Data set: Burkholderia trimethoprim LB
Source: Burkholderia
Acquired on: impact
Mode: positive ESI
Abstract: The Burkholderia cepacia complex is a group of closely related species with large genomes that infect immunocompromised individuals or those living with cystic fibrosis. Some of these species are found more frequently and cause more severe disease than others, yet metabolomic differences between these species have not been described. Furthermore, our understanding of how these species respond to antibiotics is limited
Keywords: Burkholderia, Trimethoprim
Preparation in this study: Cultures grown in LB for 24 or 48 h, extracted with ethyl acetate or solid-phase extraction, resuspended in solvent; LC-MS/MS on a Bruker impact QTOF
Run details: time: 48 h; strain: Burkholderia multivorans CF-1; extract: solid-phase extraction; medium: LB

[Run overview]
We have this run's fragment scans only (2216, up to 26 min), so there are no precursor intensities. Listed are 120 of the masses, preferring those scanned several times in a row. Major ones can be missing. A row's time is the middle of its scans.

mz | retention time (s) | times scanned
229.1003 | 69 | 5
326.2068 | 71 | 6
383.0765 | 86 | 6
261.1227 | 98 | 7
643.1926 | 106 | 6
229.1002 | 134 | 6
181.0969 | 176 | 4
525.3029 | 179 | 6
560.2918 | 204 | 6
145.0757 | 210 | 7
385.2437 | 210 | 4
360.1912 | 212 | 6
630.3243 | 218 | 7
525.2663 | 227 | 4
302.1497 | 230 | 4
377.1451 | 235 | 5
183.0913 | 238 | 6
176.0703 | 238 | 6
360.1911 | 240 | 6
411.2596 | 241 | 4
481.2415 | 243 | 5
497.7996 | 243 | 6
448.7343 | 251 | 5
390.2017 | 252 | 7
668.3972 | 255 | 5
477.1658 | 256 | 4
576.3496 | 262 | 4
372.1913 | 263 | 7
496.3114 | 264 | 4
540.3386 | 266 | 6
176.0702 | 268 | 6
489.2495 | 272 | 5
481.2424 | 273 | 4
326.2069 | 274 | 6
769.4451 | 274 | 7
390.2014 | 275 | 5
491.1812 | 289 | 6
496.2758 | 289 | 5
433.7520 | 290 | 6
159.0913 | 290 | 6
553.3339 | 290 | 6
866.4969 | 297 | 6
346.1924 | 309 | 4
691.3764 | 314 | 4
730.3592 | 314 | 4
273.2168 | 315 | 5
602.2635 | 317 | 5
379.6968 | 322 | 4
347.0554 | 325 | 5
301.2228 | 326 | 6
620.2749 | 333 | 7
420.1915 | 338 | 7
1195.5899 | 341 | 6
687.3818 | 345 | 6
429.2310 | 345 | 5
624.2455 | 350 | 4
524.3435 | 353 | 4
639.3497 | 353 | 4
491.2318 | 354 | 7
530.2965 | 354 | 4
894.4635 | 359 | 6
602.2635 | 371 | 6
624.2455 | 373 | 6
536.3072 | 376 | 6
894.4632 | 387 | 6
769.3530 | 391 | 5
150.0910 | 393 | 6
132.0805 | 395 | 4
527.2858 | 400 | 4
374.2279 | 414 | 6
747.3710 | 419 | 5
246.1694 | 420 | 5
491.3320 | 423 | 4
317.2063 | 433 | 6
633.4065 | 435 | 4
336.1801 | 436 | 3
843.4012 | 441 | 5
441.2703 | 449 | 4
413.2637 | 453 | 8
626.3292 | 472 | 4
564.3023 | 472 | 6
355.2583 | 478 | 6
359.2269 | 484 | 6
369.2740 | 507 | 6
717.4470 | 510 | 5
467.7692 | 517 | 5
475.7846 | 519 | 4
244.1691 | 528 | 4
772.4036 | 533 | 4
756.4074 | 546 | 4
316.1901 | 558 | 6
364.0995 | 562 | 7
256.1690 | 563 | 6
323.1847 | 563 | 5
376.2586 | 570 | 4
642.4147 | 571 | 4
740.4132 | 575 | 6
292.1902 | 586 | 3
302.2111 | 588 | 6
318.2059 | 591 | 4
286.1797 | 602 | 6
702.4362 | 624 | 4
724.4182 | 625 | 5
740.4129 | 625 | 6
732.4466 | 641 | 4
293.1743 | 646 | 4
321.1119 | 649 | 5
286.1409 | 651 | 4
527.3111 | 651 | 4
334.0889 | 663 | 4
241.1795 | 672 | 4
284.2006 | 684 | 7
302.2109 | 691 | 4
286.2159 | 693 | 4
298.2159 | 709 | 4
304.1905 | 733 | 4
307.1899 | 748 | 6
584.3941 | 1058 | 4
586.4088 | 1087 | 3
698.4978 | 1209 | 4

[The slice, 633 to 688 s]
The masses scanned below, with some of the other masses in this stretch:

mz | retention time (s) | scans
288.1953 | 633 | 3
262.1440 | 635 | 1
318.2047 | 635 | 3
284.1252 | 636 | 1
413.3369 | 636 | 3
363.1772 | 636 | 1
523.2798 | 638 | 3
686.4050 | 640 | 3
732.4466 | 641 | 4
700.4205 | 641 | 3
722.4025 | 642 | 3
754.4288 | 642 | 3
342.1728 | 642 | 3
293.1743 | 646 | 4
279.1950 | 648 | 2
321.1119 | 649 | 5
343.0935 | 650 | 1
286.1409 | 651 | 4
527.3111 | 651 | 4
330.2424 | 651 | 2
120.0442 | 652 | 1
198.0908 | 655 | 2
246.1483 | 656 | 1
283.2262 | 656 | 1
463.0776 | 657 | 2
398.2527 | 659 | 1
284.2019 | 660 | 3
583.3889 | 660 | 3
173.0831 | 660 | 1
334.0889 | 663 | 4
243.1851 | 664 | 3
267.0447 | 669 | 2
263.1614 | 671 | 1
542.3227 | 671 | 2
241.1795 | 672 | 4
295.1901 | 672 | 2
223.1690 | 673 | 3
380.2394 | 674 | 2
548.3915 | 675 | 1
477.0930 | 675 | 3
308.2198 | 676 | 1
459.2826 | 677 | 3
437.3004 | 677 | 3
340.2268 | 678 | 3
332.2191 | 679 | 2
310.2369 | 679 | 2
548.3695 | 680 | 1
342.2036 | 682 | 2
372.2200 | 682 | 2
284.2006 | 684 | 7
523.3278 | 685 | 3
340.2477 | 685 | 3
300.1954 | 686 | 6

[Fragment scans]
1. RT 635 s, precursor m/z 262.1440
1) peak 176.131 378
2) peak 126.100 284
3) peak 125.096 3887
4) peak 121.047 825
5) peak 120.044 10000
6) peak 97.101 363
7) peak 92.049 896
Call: Ion C15H20NO3+, likely [M+H]+ of C15H19NO3; structure open. Confidence 0.86. Likely class: Benzene and substituted derivatives.
Fragment ions: m/z 92.049 C6H6N+ (C9H14O3 lost); m/z 120.044 C7H6NO+ (C8H14O2 lost); m/z 125.096 C8H13O+ (C7H7NO2 lost)

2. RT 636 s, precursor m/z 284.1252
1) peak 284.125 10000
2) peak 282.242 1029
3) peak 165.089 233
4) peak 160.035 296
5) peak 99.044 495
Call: Appears at about the same time as scan 1, and together they fit one molecule, C15H19NO3, as [M+H]+ there and [M+Na]+ here. That would make the ion C15H19NNaO3+.

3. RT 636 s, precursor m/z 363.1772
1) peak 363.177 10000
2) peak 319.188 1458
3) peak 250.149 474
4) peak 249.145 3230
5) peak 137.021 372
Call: Ion C18H28NaO6+, likely [M+Na]+ of C18H28O6; structure open. Confidence 0.81.
Fragment ions: m/z 137.021 C5H6NaO3+; m/z 249.145 C13H22NaO3+ (C5H6O3 lost); m/z 319.188 C17H28NaO4+ (CO2 lost); m/z 363.177 precursor

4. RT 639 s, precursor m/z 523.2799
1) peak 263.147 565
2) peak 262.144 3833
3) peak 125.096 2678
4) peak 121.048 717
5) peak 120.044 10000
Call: Comes out with scan 1, and the two masses fit one molecule, C15H19NO3, as [M+H]+ there and [2M+H]+ here. So this ion is probably C30H39N2O6+.
Fragment ions: m/z 120.044 C7H6NO+; m/z 125.096 C8H13O+; m/z 262.144 C15H20NO3+

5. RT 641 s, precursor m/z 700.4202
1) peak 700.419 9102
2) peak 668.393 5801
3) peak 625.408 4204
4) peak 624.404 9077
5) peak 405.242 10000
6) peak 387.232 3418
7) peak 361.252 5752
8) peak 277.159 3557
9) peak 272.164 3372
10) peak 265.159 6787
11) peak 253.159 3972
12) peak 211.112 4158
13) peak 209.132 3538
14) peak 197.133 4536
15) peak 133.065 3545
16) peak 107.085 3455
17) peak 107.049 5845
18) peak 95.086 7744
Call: Neutral losses: CH4O to 668.393. Formula candidates: C43H58NO7+, score 0.51. If right, neutral C43H57NO7, [M+H]+. Assuming C43H58NO7+: assigned ions: 668.393 C42H54NO6+, 624.404 C41H54NO4+, 405.242 C27H33O3+, 387.232 C27H31O2+, 361.252 C26H33O+, 277.159 C20H21O+, 272.164 C17H22NO2+, 265.159 C19H21O+, 253.159 C18H21O+, 211.112 C15H15O+, 209.132 C16H17+, 197.133 C15H17+, 133.065 C9H9O+, 107.085 C8H11+, 107.049 C7H7O+, 95.086 C7H11+.

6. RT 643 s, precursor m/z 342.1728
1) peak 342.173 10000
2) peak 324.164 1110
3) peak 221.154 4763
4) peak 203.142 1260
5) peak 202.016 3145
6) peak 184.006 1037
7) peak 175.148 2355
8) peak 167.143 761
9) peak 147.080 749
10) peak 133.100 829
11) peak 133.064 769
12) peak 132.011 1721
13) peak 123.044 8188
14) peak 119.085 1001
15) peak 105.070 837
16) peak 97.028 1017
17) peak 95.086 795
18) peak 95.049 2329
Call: Best ion formula, uncertain: C17H28NO4S+. Confidence 0.82.
Fragment ions: m/z 95.049 C6H7O+; m/z 95.086 C7H11+; m/z 97.028 C5H5O2+; m/z 105.070 C8H9+; m/z 119.085 C9H11+; m/z 123.044 C7H7O2+; m/z 132.011 C4H6NO2S+; m/z 133.064 C9H9O+; m/z 133.100 C10H13+; m/z 147.080 C10H11O+ (C7H17NO3S lost); m/z 167.143 C11H19O+ (C6H9NO3S lost); m/z 175.148 C13H19+ (C4H9NO4S lost); m/z 184.006 C7H6NO3S+ (C10H22O lost); m/z 202.016 C7H8NO4S+ (C10H20 lost); m/z 203.142 C14H19O+ (C3H9NO3S lost); m/z 221.154 C14H21O2+ (C3H7NO2S lost); m/z 342.173 precursor

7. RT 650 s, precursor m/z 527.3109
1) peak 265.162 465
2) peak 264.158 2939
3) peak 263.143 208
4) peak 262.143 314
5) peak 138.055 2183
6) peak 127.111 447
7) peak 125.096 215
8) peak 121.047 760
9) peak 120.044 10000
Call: Best ion formula, uncertain: C30H43N2O6+. Confidence 0.81.
Ranked candidates for C15H21NO3 [2M+H]+: 26% N-octanoylanthranilic acid, CCCCCCCC(=O)Nc1ccccc1C(=O)O; 5% octanoyl 2-aminobenzoate, CCCCCCCC(=O)OC(=O)c1ccccc1N; 69% something else
Fragment ions: m/z 120.044 C7H6NO+; m/z 127.111 C8H15O+; m/z 138.055 C7H8NO2+; m/z 264.158 C15H22NO3+

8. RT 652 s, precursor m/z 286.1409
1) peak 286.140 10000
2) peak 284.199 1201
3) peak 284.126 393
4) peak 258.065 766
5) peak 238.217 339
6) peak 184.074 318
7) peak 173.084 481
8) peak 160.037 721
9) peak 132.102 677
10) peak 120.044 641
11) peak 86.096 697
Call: Ion C15H21NNaO3+, likely [M+Na]+ of C15H21NO3; structure open. Confidence 0.81. Likely class: Benzene and substituted derivatives. A better scan would help confirm this.
Ranked candidates for C15H21NO3 [M+Na]+: 20% N-octanoylanthranilic acid, CCCCCCCC(=O)Nc1ccccc1C(=O)O; 4% (2,2,5,5-tetramethyloxolan-3-yl) 4-aminobenzoate, CC1(C)CC(OC(=O)c2ccc(N)cc2)C(C)(C)O1; 76% something else
Fragment ions: m/z 86.096 C5H12N+; m/z 120.044 C7H6NO+ (C8H15NaO2 lost); m/z 132.102 C6H14NO2+ (C9H7NaO lost); m/z 160.037 C7H7NNaO2+ (C8H14O lost); m/z 173.084 C11H11NO+•; m/z 286.140 precursor

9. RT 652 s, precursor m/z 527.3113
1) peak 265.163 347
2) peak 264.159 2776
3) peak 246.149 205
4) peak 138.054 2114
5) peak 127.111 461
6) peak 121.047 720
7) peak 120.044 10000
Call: Comes out with scan 8, and the two masses fit one molecule, C15H21NO3, as [M+Na]+ there and [2M+H]+ here. That would make the ion C30H43N2O6+.
Ranked candidates for C15H21NO3 [2M+H]+: 26% N-octanoylanthranilic acid, CCCCCCCC(=O)Nc1ccccc1C(=O)O; 5% octanoyl 2-aminobenzoate, CCCCCCCC(=O)OC(=O)c1ccccc1N; 69% something else
Fragment ions: m/z 120.044 C7H6NO+; m/z 127.111 C8H15O+; m/z 138.054 C7H8NO2+; m/z 264.159 C15H22NO3+

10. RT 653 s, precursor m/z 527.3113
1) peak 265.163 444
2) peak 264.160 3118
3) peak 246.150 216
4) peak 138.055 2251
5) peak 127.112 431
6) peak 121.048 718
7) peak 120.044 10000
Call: Appears at about the same time as scan 8, and together they fit one molecule, C15H21NO3, as [M+Na]+ there and [2M+H]+ here. The ion is then C30H43N2O6+.
Ranked candidates for C15H21NO3 [2M+H]+: 26% N-octanoylanthranilic acid, CCCCCCCC(=O)Nc1ccccc1C(=O)O; 5% octanoyl 2-aminobenzoate, CCCCCCCC(=O)OC(=O)c1ccccc1N; 69% something else
Fragment ions: m/z 120.044 C7H6NO+; m/z 127.112 C8H15O+; m/z 138.055 C7H8NO2+; m/z 264.160 C15H22NO3+

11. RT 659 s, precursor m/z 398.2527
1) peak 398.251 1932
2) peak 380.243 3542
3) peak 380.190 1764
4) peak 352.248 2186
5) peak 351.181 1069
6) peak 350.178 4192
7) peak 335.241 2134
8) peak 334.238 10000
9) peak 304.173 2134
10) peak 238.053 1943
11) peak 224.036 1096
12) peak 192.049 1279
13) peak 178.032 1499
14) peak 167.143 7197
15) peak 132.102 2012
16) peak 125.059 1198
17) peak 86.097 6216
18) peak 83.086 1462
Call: Ion C21H36NO6+, likely [M+H]+ of C21H35NO6; structure open. Confidence 0.97. Likely class: Carboxylic acids and derivatives.
Fragment ions: m/z 83.086 C6H11+; m/z 86.097 C5H12N+; m/z 125.059 C7H9O2+; m/z 132.102 C6H14NO2+; m/z 167.143 C11H19O+; m/z 334.238 C20H32NO3+ (CH2O2 + H2O lost); m/z 352.248 C20H34NO4+ (CH2O2 lost); m/z 380.243 C21H34NO5+ (H2O lost); m/z 398.251 precursor

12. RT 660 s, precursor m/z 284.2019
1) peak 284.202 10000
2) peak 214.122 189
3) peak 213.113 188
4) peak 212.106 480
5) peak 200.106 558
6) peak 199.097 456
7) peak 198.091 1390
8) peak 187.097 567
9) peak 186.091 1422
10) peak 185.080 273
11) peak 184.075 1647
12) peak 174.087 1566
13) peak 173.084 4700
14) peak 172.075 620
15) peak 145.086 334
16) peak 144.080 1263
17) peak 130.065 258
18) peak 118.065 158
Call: By mass alone: 144.080 C10H10N+, 130.065 C9H8N+.

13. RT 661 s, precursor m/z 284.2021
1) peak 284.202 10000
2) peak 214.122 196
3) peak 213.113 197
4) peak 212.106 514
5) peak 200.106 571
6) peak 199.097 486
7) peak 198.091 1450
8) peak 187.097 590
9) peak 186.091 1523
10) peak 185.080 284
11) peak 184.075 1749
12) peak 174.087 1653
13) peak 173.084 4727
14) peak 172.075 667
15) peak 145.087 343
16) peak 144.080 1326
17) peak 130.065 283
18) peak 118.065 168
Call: By mass alone: 144.080 C10H10N+, 130.065 C9H8N+.

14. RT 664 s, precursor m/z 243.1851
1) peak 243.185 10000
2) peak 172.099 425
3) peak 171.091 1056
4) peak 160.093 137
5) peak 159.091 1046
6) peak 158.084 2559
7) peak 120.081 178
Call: Ion C16H23N2+, likely [M+H]+ of C16H22N2; structure open. Confidence 0.99.
Ranked candidates for C16H22N2 [M+H]+: 42% 2-heptylquinolin-4-amine, CCCCCCCc1cc(N)c2ccccc2n1; 7% 2-heptyl-4-methylquinazoline, CCCCCCCc1nc(C)c2ccccc2n1; 5% 2-butyl-3-propylquinolin-4-amine, CCCCc1nc2ccccc2c(N)c1CCC; 4% 2-heptyl-4-methylidene-1H-1,6-naphthyridine, C=C1C=C(CCCCCCC)Nc2ccncc21; 42% something else
Fragment ions: m/z 120.081 C8H10N+ (C8H13N lost); m/z 158.084 C10H10N2+•; m/z 159.091 C10H11N2+ (C6H12 lost); m/z 171.091 C11H11N2+ (C5H12 lost); m/z 172.099 C11H12N2+•; m/z 243.185 precursor

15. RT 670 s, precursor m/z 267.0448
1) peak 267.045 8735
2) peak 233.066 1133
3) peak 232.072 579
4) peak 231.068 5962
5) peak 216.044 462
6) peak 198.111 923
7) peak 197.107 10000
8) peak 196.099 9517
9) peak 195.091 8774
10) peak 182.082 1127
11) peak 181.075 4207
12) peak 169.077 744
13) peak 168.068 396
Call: Ion C13H13Cl2N2+, likely [M+H]+ of C13H12Cl2N2; structure open.

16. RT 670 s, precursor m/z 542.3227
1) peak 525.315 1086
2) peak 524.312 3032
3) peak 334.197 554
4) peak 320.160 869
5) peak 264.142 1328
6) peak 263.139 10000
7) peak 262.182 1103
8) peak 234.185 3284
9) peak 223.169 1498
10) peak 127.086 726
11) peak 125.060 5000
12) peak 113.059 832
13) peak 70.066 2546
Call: Neutral losses: H2O to 524.312. By mass alone: 125.060 C7H9O2+.

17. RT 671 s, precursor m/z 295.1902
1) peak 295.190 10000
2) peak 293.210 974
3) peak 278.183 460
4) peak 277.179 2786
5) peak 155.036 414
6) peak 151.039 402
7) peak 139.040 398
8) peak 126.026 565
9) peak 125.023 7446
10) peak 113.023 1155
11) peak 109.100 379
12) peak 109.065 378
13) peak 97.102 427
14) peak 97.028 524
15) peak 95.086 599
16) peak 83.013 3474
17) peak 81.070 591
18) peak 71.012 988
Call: Ion C17H27O4+, likely [M+H]+ of C17H26O4; structure open. Confidence 0.92.
Fragment ions: m/z 71.012 C3H3O2+; m/z 81.070 C6H9+; m/z 83.013 C4H3O2+; m/z 95.086 C7H11+; m/z 97.028 C5H5O2+ (C12H22O2 lost); m/z 97.102 C7H13+ (C10H14O4 lost); m/z 109.065 C7H9O+ (C10H18O3 lost); m/z 109.100 C8H13+ (C9H14O4 lost); m/z 113.023 C5H5O3+ (C12H22O lost); m/z 125.023 C6H5O3+ (C11H22O lost); m/z 139.040 C7H7O3+ (C10H20O lost); m/z 151.039 C8H7O3+ (C9H20O lost); m/z 277.179 C17H25O3+ (H2O lost); m/z 295.190 precursor

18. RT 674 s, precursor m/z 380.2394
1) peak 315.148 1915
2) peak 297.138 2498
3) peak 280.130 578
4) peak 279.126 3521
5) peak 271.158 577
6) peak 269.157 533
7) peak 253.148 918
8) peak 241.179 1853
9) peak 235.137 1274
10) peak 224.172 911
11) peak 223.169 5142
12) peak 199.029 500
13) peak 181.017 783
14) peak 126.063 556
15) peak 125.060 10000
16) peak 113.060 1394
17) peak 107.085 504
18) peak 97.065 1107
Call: By mass alone: 125.060 C7H9O2+, 113.060 C6H9O2+, 97.065 C6H9O+.

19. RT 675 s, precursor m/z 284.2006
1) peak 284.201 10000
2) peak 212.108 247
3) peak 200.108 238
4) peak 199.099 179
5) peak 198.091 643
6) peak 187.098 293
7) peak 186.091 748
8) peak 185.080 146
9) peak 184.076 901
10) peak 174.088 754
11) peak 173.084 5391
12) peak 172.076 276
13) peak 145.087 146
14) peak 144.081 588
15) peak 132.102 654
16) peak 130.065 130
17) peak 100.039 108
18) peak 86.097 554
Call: [M+H]+ of C19H25NO; best candidate, uncertain: 3-methyl-2-[(E)-non-2-enyl]-1H-quinolin-4-one, CCCCCCC=CCc1[nH]c2ccccc2c(=O)c1C. Confidence 0.62. Likely class: Quinolines and derivatives.
Ranked candidates for C19H25NO [M+H]+: 62% 3-methyl-2-[(E)-non-2-enyl]-1H-quinolin-4-one, CCCCCCC=CCc1[nH]c2ccccc2c(=O)c1C; 6% 2-methyl-3-[(Z)-non-2-enyl]-1H-quinolin-4-one, CCCCCCC=CCc1c(C)[nH]c2ccccc2c1=O; 32% something else
Fragment ions: m/z 86.097 C5H12N+ (C14H14O lost); m/z 144.081 C10H10N+ (C9H16O lost); m/z 172.076 C11H10NO+ (C8H16 lost); m/z 173.084 C11H11NO+•; m/z 184.076 C12H10NO+ (C7H16 lost); m/z 186.091 C12H12NO+ (C7H14 lost); m/z 198.091 C13H12NO+ (C6H14 lost); m/z 212.108 C14H14NO+ (C5H12 lost); m/z 284.201 precursor

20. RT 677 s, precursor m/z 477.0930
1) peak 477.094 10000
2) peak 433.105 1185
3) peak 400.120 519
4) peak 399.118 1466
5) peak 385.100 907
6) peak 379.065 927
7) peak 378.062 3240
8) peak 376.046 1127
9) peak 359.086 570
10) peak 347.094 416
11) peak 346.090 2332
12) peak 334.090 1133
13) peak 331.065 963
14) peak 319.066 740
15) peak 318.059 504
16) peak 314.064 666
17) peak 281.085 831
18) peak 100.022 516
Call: Best ion formula, uncertain: C25H21N2O4S2+. Confidence 0.58.
Fragment ions: m/z 100.022 C4H6NS+; m/z 314.064 C20H12NOS+ (C5H9NO3S lost); m/z 318.059 C19H12NO2S+ (C6H9NO2S lost); m/z 319.066 C19H13NO2S+•; m/z 331.065 C20H13NO2S+•; m/z 334.090 C20H16NO2S+ (C5H5NO2S lost); m/z 346.090 C21H16NO2S+ (C4H5NO2S lost); m/z 359.086 C21H15N2O2S+ (C4H6O2S lost); m/z 376.046 C21H14NO2S2+ (C4H7NO2 lost); m/z 378.062 C21H16NO2S2+ (C4H5NO2 lost); m/z 385.100 C23H17N2O2S+ (C2H4O2S lost); m/z 433.105 C24H21N2O2S2+ (CO2 lost); m/z 477.094 precursor

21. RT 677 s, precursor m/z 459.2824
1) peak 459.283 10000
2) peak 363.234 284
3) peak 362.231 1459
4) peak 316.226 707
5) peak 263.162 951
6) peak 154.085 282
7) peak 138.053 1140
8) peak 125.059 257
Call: Best ion formula, uncertain: C24H40N2NaO5+. A better scan would help confirm this. Confidence 0.79.
Fragment ions: m/z 125.059 C7H9O2+; m/z 138.053 C5H9NNaO2+; m/z 154.085 C6H13NNaO2+; m/z 263.162 C14H24NaO3+ (C10H16N2O2 lost); m/z 316.226 C20H30NO2+ (C4H10NNaO3 lost); m/z 362.231 C19H33NNaO4+ (C5H7NO lost); m/z 459.283 precursor

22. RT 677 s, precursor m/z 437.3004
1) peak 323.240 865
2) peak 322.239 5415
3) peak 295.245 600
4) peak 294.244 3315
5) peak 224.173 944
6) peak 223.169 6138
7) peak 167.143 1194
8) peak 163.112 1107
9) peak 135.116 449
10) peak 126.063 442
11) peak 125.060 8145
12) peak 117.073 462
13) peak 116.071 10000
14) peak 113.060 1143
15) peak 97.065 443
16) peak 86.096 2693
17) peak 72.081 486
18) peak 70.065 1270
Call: Best ion formula, uncertain: C24H41N2O5+. This ion alone may not settle the call. Confidence 0.79.
Fragment ions: m/z 70.065 C4H8N+; m/z 72.081 C4H10N+; m/z 86.096 C5H12N+; m/z 97.065 C6H9O+; m/z 113.060 C6H9O2+; m/z 116.071 C5H10NO2+; m/z 125.060 C7H9O2+; m/z 135.116 C10H15+; m/z 163.112 C11H15O+; m/z 167.143 C11H19O+; m/z 223.169 C14H23O2+

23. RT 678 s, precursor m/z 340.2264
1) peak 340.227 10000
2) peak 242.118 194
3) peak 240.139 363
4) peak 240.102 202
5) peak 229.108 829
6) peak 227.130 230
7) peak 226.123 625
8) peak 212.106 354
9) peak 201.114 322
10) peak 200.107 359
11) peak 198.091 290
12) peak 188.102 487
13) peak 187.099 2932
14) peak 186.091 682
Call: Ion C22H30NO2+, likely [M+H]+ of C22H29NO2; structure open. Confidence 0.95. Likely class: Quinolines and derivatives.
Fragment ions: m/z 186.091 C12H12NO+ (C10H18O lost); m/z 187.099 C12H13NO+•; m/z 198.091 C13H12NO+ (C9H18O lost); m/z 200.107 C13H14NO+ (C9H16O lost); m/z 201.114 C13H15NO+•; m/z 212.106 C14H14NO+ (C8H16O lost); m/z 226.123 C15H16NO+ (C7H14O lost); m/z 240.102 C15H14NO2+ (C7H16 lost); m/z 240.139 C16H18NO+ (C6H12O lost); m/z 242.118 C15H16NO2+ (C7H14 lost); m/z 340.227 precursor

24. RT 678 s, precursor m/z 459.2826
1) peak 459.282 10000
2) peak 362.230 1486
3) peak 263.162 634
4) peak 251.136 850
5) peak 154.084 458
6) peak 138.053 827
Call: Best ion formula, uncertain: C24H40N2NaO5+. Confidence 0.81.
Fragment ions: m/z 138.053 C5H9NNaO2+; m/z 154.084 C6H13NNaO2+; m/z 251.136 C11H20N2NaO3+; m/z 263.162 C14H24NaO3+ (C10H16N2O2 lost); m/z 362.230 C19H33NNaO4+ (C5H7NO lost); m/z 459.282 precursor

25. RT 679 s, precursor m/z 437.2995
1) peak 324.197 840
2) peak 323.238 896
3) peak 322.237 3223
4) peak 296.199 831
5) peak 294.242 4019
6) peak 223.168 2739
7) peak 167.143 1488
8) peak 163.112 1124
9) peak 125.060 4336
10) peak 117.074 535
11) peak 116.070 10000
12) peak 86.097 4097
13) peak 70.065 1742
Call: Best ion formula, uncertain: C24H41N2O5+. This ion alone may not settle the call. Confidence 0.79.
Fragment ions: m/z 70.065 C4H8N+; m/z 86.097 C5H12N+; m/z 116.070 C5H10NO2+; m/z 125.060 C7H9O2+; m/z 163.112 C11H15O+; m/z 167.143 C11H19O+; m/z 223.168 C14H23O2+; m/z 294.242 C18H32NO2+ (C6H9NO3 lost); m/z 322.237 C19H32NO3+ (C5H9NO2 lost)

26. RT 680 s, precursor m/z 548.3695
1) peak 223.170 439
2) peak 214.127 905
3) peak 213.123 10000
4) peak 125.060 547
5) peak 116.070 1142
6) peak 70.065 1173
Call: By mass alone: 125.060 C7H9O2+, 116.070 C5H10NO2+, 70.065 C4H8N+.

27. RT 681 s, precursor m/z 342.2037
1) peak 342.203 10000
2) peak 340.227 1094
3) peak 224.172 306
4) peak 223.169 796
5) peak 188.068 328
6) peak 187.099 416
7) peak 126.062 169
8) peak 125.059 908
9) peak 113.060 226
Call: Best ion formula, uncertain: C19H29NNaO3+. Confidence 0.77.
Fragment ions: m/z 113.060 C6H9O2+; m/z 125.059 C7H9O2+; m/z 187.099 C12H13NO+•; m/z 188.068 C9H11NNaO2+ (C10H18O lost); m/z 223.169 C14H23O2+ (C5H6NNaO lost); m/z 342.203 precursor

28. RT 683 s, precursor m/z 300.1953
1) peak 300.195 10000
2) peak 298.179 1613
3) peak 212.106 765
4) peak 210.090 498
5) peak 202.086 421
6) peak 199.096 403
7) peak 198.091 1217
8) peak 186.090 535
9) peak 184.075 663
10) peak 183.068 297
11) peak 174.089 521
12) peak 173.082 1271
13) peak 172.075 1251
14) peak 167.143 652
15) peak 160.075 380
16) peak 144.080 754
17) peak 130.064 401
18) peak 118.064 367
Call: By mass alone: 167.143 C11H19O+, 144.080 C10H10N+.

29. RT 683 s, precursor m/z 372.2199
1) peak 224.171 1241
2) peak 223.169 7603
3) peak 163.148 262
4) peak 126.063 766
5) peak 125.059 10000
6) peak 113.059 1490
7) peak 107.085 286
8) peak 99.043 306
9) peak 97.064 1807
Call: Formula candidates: C19H34NO4S+, score 0.73. If right, neutral C19H33NO4S, [M+H]+. Assuming C19H34NO4S+: peaks explained: 223.169 C14H23O2+, 125.059 C7H9O2+, 113.059 C6H9O2+, 97.064 C6H9O+.

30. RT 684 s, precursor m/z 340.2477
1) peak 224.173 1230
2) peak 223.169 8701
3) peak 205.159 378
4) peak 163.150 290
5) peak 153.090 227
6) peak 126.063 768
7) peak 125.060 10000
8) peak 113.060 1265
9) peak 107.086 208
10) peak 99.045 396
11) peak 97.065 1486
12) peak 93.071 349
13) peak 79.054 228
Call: Ion C19H34NO4+, likely [M+NH4]+ of C19H30O4; structure open. Confidence 0.86.
Fragment ions: m/z 97.065 C6H9O+; m/z 113.060 C6H9O2+; m/z 125.060 C7H9O2+; m/z 223.169 C14H23O2+ (C5H11NO2 lost)

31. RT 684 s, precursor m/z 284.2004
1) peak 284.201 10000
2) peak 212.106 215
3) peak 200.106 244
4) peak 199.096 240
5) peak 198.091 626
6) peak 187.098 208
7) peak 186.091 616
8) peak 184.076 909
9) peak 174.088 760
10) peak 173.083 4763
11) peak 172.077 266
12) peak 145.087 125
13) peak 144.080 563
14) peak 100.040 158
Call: [M+H]+ of C19H25NO; best candidate, uncertain: 3-methyl-2-[(E)-non-2-enyl]-1H-quinolin-4-one, CCCCCCC=CCc1[nH]c2ccccc2c(=O)c1C. Confidence 0.62. Likely class: Quinolines and derivatives.
Ranked candidates for C19H25NO [M+H]+: 62% 3-methyl-2-[(E)-non-2-enyl]-1H-quinolin-4-one, CCCCCCC=CCc1[nH]c2ccccc2c(=O)c1C; 6% 2-methyl-3-[(Z)-non-2-enyl]-1H-quinolin-4-one, CCCCCCC=CCc1c(C)[nH]c2ccccc2c1=O; 32% something else
Fragment ions: m/z 144.080 C10H10N+ (C9H16O lost); m/z 172.077 C11H10NO+ (C8H16 lost); m/z 173.083 C11H11NO+•; m/z 184.076 C12H10NO+ (C7H16 lost); m/z 186.091 C12H12NO+ (C7H14 lost); m/z 198.091 C13H12NO+ (C6H14 lost); m/z 212.106 C14H14NO+ (C5H12 lost); m/z 284.201 precursor

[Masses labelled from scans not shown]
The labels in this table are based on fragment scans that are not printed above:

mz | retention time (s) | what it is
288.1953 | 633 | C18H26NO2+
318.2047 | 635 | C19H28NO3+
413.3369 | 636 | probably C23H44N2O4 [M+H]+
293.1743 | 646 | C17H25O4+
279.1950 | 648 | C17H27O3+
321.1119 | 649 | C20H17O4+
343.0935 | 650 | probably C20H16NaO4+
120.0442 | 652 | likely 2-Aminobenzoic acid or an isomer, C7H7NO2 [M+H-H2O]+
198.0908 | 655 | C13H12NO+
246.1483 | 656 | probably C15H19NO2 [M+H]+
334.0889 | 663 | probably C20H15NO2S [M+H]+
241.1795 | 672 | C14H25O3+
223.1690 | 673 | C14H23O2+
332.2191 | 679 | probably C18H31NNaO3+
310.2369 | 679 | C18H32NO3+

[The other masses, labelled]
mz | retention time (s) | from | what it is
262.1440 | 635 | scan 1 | probably C15H19NO3 [M+H]+
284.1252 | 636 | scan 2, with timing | probably [M+Na]+ of the molecule that gives 262.1440 (C15H19NO3)
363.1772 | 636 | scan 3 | probably C18H28O6 [M+Na]+
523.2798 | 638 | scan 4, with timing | probably [2M+H]+ of the molecule that gives 262.1440 (C15H19NO3)
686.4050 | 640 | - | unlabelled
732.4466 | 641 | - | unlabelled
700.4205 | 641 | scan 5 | unlabelled
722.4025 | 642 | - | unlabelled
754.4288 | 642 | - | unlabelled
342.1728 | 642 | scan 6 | tentatively C17H28NO4S+
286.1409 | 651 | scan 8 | probably C15H21NO3 [M+Na]+
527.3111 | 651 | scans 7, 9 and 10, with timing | probably [2M+H]+ of the molecule that gives 286.1409 (C15H21NO3)
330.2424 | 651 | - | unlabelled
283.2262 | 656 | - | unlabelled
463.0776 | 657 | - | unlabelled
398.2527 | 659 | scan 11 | probably C21H35NO6 [M+H]+
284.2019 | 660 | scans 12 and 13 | unlabelled
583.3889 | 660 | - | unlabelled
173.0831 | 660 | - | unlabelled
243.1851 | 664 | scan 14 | probably C16H22N2 [M+H]+
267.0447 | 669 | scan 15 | probably C13H12Cl2N2 [M+H]+
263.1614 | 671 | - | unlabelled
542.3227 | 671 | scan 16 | unlabelled
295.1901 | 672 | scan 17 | probably C17H26O4 [M+H]+
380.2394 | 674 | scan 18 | unlabelled
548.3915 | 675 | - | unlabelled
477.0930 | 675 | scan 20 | tentatively C25H21N2O4S2+
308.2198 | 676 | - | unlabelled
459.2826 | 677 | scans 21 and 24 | tentatively C24H40N2NaO5+
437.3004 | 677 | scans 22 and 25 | tentatively C24H41N2O5+
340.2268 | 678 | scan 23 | probably C22H29NO2 [M+H]+
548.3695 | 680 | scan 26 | unlabelled
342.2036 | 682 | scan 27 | tentatively C19H29NNaO3+
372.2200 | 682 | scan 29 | unlabelled
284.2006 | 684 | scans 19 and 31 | tentatively 3-methyl-2-[(E)-non-2-enyl]-1H-quinolin-4-one, C19H25NO [M+H]+
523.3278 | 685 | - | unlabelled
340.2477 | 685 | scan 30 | probably C19H30O4 [M+NH4]+
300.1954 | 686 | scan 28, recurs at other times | unlabelled (perhaps background, or a peak's tail)

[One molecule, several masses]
- At 635 s, 3 masses probably come from one molecule, C15H19NO3: 262.1440 [M+H]+, 284.1252 [M+Na]+ and 523.2798 [2M+H]+.
- At 651 s, 2 masses probably come from one molecule, C15H21NO3: 286.1409 [M+Na]+ and 527.3111 [2M+H]+.